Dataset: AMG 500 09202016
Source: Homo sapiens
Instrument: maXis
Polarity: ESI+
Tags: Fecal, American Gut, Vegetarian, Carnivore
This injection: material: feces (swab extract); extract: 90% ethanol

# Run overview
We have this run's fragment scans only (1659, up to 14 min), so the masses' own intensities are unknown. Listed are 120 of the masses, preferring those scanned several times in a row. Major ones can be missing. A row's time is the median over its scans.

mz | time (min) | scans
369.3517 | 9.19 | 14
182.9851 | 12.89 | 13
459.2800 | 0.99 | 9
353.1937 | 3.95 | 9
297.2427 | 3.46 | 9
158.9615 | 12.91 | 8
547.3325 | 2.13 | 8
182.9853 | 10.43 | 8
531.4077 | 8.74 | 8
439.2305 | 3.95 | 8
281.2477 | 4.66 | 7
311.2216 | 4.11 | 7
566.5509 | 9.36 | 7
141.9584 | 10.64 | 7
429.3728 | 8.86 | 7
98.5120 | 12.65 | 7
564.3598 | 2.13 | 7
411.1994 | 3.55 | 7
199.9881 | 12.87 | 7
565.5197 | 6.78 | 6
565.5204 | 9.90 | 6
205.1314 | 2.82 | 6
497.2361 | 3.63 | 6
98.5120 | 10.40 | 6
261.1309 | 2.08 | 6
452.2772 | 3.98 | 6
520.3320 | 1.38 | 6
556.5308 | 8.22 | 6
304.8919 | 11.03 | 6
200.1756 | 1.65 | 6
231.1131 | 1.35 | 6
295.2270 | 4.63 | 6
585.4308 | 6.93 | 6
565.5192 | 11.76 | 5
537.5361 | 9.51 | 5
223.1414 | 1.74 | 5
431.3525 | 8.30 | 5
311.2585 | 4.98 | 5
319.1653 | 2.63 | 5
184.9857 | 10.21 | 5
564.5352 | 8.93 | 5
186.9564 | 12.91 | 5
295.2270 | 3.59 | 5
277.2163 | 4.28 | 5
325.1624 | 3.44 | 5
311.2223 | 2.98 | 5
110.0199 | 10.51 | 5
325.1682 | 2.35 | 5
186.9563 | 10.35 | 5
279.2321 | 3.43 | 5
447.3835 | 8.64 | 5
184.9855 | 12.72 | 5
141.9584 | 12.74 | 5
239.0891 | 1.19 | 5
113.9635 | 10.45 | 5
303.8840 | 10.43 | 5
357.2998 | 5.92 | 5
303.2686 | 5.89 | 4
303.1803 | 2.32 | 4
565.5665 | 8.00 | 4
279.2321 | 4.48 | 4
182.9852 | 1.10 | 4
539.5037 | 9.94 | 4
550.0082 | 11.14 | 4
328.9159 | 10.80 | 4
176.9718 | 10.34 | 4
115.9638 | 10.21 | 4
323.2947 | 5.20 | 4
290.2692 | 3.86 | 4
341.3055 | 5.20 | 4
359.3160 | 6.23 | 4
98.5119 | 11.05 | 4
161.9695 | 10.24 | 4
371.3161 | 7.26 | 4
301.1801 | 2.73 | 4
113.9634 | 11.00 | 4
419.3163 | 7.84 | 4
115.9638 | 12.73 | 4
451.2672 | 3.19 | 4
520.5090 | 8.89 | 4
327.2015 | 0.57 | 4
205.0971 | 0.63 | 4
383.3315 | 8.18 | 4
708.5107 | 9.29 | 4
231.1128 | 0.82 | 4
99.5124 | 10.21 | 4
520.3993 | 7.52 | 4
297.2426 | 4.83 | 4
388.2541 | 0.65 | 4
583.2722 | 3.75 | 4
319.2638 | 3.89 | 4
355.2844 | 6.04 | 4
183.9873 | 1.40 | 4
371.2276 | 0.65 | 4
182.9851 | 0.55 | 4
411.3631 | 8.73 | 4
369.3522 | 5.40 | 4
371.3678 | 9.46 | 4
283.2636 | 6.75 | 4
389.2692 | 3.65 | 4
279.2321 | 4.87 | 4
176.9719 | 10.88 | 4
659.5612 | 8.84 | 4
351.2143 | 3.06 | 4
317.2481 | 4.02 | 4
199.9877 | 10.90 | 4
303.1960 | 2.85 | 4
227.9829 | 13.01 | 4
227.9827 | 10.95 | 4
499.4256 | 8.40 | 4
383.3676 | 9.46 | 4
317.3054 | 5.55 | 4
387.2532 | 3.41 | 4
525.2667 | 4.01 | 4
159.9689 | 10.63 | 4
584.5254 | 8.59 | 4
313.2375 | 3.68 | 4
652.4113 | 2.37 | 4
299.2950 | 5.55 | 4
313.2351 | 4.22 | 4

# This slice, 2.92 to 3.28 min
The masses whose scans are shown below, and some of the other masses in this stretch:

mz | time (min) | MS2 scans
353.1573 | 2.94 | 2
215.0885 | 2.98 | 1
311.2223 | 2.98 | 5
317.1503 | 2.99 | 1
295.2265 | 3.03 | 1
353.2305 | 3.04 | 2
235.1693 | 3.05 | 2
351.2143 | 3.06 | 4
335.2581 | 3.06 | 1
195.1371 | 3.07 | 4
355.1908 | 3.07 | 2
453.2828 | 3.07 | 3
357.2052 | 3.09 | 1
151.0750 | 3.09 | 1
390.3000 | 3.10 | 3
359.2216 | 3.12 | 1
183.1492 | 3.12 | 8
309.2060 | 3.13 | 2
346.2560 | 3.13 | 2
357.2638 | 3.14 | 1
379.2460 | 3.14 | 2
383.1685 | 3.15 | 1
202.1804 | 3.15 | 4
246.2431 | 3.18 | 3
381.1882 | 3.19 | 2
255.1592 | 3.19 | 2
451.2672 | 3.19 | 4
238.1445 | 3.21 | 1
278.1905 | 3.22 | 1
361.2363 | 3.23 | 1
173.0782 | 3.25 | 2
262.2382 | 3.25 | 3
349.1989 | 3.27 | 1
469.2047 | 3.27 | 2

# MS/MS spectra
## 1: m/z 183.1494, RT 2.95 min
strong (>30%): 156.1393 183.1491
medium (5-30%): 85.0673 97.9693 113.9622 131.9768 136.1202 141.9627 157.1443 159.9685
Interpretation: The ion is C10H19N2O+. This scan alone may not settle the call.

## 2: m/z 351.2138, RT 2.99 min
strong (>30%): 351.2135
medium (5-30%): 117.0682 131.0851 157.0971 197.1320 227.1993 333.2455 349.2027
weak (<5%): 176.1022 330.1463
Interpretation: Low-mass fragments fit 157.0971 C7H13N2O2+, 131.0851 C10H11+. Formula: undetermined. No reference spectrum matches.

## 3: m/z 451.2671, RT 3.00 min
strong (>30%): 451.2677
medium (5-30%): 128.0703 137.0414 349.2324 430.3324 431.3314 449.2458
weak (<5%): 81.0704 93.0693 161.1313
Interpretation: Low-mass fragments fit 128.0703 C6H10NO2+, 93.0693 C7H9+. Formula: undetermined. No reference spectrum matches.

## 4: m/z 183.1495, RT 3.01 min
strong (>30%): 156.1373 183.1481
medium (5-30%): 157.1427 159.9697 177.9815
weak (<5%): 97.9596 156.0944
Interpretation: C10H19N2O+; most likely C10H18N2O as [M+H]+. No structure assigned. This scan alone may not settle the call. (p = 0.86).
Peak assignments:
m/z 183.1481 precursor
m/z 156.1373 C9H18NO+ (HCN lost)

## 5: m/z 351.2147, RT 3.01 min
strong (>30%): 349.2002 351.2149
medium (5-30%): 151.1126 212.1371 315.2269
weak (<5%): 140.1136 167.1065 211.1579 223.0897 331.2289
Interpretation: Ion formula probably C18H32NaO5+. This ion alone may not settle the call.

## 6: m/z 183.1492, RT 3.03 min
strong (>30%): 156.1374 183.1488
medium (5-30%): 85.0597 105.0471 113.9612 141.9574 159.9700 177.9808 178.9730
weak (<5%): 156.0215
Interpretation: C10H19N2O+; most likely C10H18N2O as [M+H]+. No structure assigned. This scan alone may not settle the call. (p = 0.86).
Peak assignments:
m/z 183.1488 precursor
m/z 156.1374 C9H18NO+ (HCN lost)

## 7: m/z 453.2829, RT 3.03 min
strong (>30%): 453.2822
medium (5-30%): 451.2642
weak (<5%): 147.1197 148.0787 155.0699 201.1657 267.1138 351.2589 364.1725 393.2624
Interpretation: The ion is C23H42NaO7+. This scan alone may not settle the call.

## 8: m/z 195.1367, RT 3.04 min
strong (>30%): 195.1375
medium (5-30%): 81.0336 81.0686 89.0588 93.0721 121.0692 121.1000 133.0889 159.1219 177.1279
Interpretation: Low-mass fragments fit 81.0336 C5H5O+. Formula: undetermined. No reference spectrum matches.

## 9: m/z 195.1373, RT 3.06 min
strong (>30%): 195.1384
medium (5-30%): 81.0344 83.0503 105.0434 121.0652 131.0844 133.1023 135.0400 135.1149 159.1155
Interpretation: Ion formula probably C12H19O2+. This scan alone may not settle the call.

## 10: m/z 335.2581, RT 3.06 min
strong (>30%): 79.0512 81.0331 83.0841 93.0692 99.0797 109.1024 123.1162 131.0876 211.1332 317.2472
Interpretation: Mass differences fit H2O to 317.2472. Low-mass fragments fit 123.1162 C9H15+, 81.0331 C5H5O+. Formula: undetermined. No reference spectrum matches.

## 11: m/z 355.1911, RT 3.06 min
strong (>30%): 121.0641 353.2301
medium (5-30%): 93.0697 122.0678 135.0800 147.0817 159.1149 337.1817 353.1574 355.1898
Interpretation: Ion formula probably C22H27O4+. (p = 0.68).
Peak assignments:
m/z 355.1898 precursor
m/z 135.0800 C9H11O+
m/z 121.0641 C8H9O+
m/z 93.0697 C7H9+

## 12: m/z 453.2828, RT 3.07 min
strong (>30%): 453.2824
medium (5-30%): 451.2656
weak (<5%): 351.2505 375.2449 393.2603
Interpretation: C23H42NaO7+; most likely C23H42O7 as [M+Na]+. No structure assigned.

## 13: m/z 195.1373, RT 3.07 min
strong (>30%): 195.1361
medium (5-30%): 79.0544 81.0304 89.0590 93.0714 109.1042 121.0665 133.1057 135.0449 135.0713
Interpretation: Low-mass fragments fit 89.0590 C4H9O2+, 79.0544 C6H7+. Often a marker: 89.0590 (polyethylene glycol unit); isomers are possible. Formula: undetermined. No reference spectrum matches.

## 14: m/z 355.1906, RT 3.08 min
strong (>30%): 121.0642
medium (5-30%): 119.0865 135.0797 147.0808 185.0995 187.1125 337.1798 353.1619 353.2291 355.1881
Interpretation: The ion is C22H27O4+. (p = 0.99).
Ranked candidates:
meprednisone, CC1CC2C3CCC4=CC(=O)C=CC4(C)C3C(=O)CC2(C)C1(O)C(=O)CO as [M+H-H2O]+, p=10%
Prednylidene, C=C1CC2C3CCC4=CC(=O)C=CC4(C)C3C(O)CC2(C)C1(O)C(=O)CO as [M+H-H2O]+, p=8%
CC12C=CC(=O)C=C1CCC1C2C(=O)CC2(C)C(=CCC(=O)O)CCC12 as [M+H]+, p=5%
not listed, p=77%
Peak assignments:
m/z 355.1881 precursor
m/z 337.1798 C22H25O3+ (H2O lost)
m/z 187.1125 C13H15O+
m/z 147.0808 C10H11O+
m/z 135.0797 C9H11O+
m/z 121.0642 C8H9O+

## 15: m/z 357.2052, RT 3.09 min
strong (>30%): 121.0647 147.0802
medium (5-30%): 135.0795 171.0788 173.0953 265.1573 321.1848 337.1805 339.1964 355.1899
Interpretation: Ion formula probably C22H29O4+. (p = 0.80). Class: Steroids and steroid derivatives.
Peak assignments:
m/z 321.1848 C22H25O2+ (2 H2O lost)
m/z 173.0953 C12H13O+
m/z 147.0802 C10H11O+
m/z 135.0795 C9H11O+
m/z 121.0647 C8H9O+

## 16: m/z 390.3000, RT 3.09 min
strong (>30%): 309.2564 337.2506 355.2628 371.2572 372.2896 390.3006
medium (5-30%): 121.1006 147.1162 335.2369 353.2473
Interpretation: The ion is C24H40NO3+.

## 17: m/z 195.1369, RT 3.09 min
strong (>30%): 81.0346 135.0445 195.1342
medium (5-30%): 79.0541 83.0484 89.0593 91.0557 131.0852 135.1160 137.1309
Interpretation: Mass differences fit C2H4O2 to 135.1160. Low-mass fragments fit 89.0593 C4H9O2+, 79.0541 C6H7+. Often a marker: 89.0593 (polyethylene glycol unit); isomers are possible. Formula: undetermined. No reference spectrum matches.

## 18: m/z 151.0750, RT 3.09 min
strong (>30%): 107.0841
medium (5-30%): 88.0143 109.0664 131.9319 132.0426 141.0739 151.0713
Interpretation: Ion formula probably C9H11O2+. This scan alone may not settle the call.

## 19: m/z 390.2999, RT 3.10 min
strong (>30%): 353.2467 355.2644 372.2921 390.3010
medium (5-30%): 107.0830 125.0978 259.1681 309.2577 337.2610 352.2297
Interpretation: Ion formula probably C24H40NO3+.

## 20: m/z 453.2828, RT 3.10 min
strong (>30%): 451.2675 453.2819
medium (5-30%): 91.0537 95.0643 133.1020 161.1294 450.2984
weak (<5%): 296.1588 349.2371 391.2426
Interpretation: The ion is C23H42NaO7+. This scan alone may not settle the call.

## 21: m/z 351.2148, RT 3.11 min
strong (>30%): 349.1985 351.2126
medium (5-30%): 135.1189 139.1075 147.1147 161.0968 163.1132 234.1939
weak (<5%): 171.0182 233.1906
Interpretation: Ion formula probably C18H32NaO5+. This ion alone may not settle the call.

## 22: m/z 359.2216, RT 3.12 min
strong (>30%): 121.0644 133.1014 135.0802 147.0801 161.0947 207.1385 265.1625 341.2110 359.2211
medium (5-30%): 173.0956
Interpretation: C22H31O4+; most likely C22H30O4 as [M+H]+. No structure assigned. (p = 0.93). Class: Steroids and steroid derivatives.
Ranked candidates for C22H30O4 [M+H]+:
CC1CC2C3CCC4=CC(=O)C=CC4(C)C3CCC2(C)C1C(=O)C(O)O, p=9%
CC1CC2C3CCC4=CC(=O)C=CC4(C)C3CCC2(C)C1(O)C(=O)CO, p=8%
9alpha-hydroxy-3-oxo-23,24-bisnorchola-1,4-dien-22-oate, CC(C(=O)O)C1CCC2C3CCC4=CC(=O)C=CC4(C)C3(O)CCC12C, p=7%
CC12C=CC(=O)C=C1CCC1C2CCC2(C)C1CC(CO)C2C(=O)CO, p=4%
CC(O)C(=O)C1(O)CCC2C3CCC4=CC(=O)C=CC4(C)C3CCC21C, p=3%
not listed, p=69%
Peak assignments:
m/z 359.2211 precursor
m/z 341.2110 C22H29O3+ (H2O lost)
m/z 207.1385 C13H19O2+
m/z 173.0956 C12H13O+
m/z 147.0801 C10H11O+
m/z 135.0802 C9H11O+
m/z 133.1014 C10H13+
m/z 121.0644 C8H9O+

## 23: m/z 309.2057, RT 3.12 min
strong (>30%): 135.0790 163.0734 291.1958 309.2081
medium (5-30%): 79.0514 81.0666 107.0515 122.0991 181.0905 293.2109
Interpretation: Mass differences fit H2O to 291.1958. Formula: undetermined. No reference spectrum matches.

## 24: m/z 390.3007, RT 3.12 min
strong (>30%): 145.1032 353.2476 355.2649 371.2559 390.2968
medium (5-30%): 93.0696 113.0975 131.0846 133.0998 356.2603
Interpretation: Low-mass fragments fit 93.0696 C7H9+. Formula: undetermined. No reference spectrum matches.

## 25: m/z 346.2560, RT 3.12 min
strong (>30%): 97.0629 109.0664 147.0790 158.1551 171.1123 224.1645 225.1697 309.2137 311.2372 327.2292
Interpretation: Formula: undetermined. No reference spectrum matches.

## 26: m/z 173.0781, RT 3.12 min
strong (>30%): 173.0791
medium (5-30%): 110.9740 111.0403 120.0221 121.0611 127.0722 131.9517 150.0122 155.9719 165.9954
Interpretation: Ion formula probably C6H14NaO4+. This ion alone may not settle the call.

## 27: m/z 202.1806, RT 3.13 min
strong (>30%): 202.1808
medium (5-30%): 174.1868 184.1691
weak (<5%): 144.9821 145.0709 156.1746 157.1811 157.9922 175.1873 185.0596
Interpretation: The ion is C11H24NO2+. This scan alone may not settle the call.

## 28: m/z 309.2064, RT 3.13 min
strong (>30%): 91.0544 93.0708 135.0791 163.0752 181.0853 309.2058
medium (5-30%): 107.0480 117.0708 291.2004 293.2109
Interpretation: The ion is C18H29O4+.

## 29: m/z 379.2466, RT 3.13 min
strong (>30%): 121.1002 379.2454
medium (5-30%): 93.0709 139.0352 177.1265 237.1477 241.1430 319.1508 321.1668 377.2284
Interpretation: Ion formula probably C22H35O5+. The call may need more than this one scan.

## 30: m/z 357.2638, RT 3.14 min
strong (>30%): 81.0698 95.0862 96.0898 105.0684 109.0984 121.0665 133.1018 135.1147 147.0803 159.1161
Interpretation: The ion is C20H37O5+. (p = 0.99).
Peak assignments:
m/z 159.1161 C12H15+
m/z 147.0803 C10H11O+
m/z 133.1018 C10H13+
m/z 95.0862 C7H11+
m/z 81.0698 C6H9+

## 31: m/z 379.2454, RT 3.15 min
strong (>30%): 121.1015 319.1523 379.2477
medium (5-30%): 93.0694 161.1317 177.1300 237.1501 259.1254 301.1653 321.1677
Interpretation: Low-mass fragments fit 121.1015 C9H13+, 93.0694 C7H9+. Formula: undetermined. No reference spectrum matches.

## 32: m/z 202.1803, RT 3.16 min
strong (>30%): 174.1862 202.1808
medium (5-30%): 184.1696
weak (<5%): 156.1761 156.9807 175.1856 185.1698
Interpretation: The ion is C11H24NO2+. This scan alone may not settle the call.

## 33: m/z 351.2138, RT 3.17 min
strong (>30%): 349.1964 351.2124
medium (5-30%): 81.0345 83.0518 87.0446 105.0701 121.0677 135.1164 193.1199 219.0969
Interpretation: Ion formula probably C18H32NaO5+. This ion alone may not settle the call.

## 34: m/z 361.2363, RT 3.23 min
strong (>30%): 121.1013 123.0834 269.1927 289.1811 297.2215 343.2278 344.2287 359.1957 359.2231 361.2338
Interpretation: Low-mass fragments fit 121.1013 C9H13+. Formula: undetermined. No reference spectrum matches.

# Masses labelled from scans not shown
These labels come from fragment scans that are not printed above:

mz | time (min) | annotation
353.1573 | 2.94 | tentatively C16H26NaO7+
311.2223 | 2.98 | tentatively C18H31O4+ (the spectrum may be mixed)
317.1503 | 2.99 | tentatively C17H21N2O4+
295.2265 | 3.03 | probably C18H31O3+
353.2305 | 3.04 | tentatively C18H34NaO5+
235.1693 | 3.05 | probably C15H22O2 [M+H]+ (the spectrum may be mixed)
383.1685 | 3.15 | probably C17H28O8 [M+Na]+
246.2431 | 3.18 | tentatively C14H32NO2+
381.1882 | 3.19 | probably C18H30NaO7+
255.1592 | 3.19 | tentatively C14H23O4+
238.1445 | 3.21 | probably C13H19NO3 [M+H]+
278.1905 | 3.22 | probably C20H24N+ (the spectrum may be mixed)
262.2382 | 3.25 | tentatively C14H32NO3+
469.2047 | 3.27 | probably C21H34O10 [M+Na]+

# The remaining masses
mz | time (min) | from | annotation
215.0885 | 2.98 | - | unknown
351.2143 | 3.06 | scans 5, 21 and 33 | tentatively C18H32NaO5+
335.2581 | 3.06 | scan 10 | unknown
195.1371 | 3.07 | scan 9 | tentatively C12H19O2+
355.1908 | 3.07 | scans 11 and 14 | tentatively C22H27O4+
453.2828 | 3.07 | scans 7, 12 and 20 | probably C23H42O7 [M+Na]+
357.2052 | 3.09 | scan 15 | tentatively C22H29O4+
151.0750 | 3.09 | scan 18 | tentatively C9H11O2+
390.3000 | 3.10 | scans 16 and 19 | probably C24H40NO3+
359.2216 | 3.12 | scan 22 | probably C22H30O4 [M+H]+
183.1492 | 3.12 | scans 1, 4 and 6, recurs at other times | probably C10H18N2O [M+H]+ (perhaps background, or a peak's tail)
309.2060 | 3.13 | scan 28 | probably C18H29O4+
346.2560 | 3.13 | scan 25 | unknown
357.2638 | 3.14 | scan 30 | C20H37O5+
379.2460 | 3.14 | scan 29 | tentatively C22H35O5+
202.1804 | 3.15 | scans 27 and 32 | probably C11H24NO2+
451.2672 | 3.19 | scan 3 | unknown
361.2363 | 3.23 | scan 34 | unknown
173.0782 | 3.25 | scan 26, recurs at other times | tentatively C6H14NaO4+ (perhaps background, or a peak's tail)
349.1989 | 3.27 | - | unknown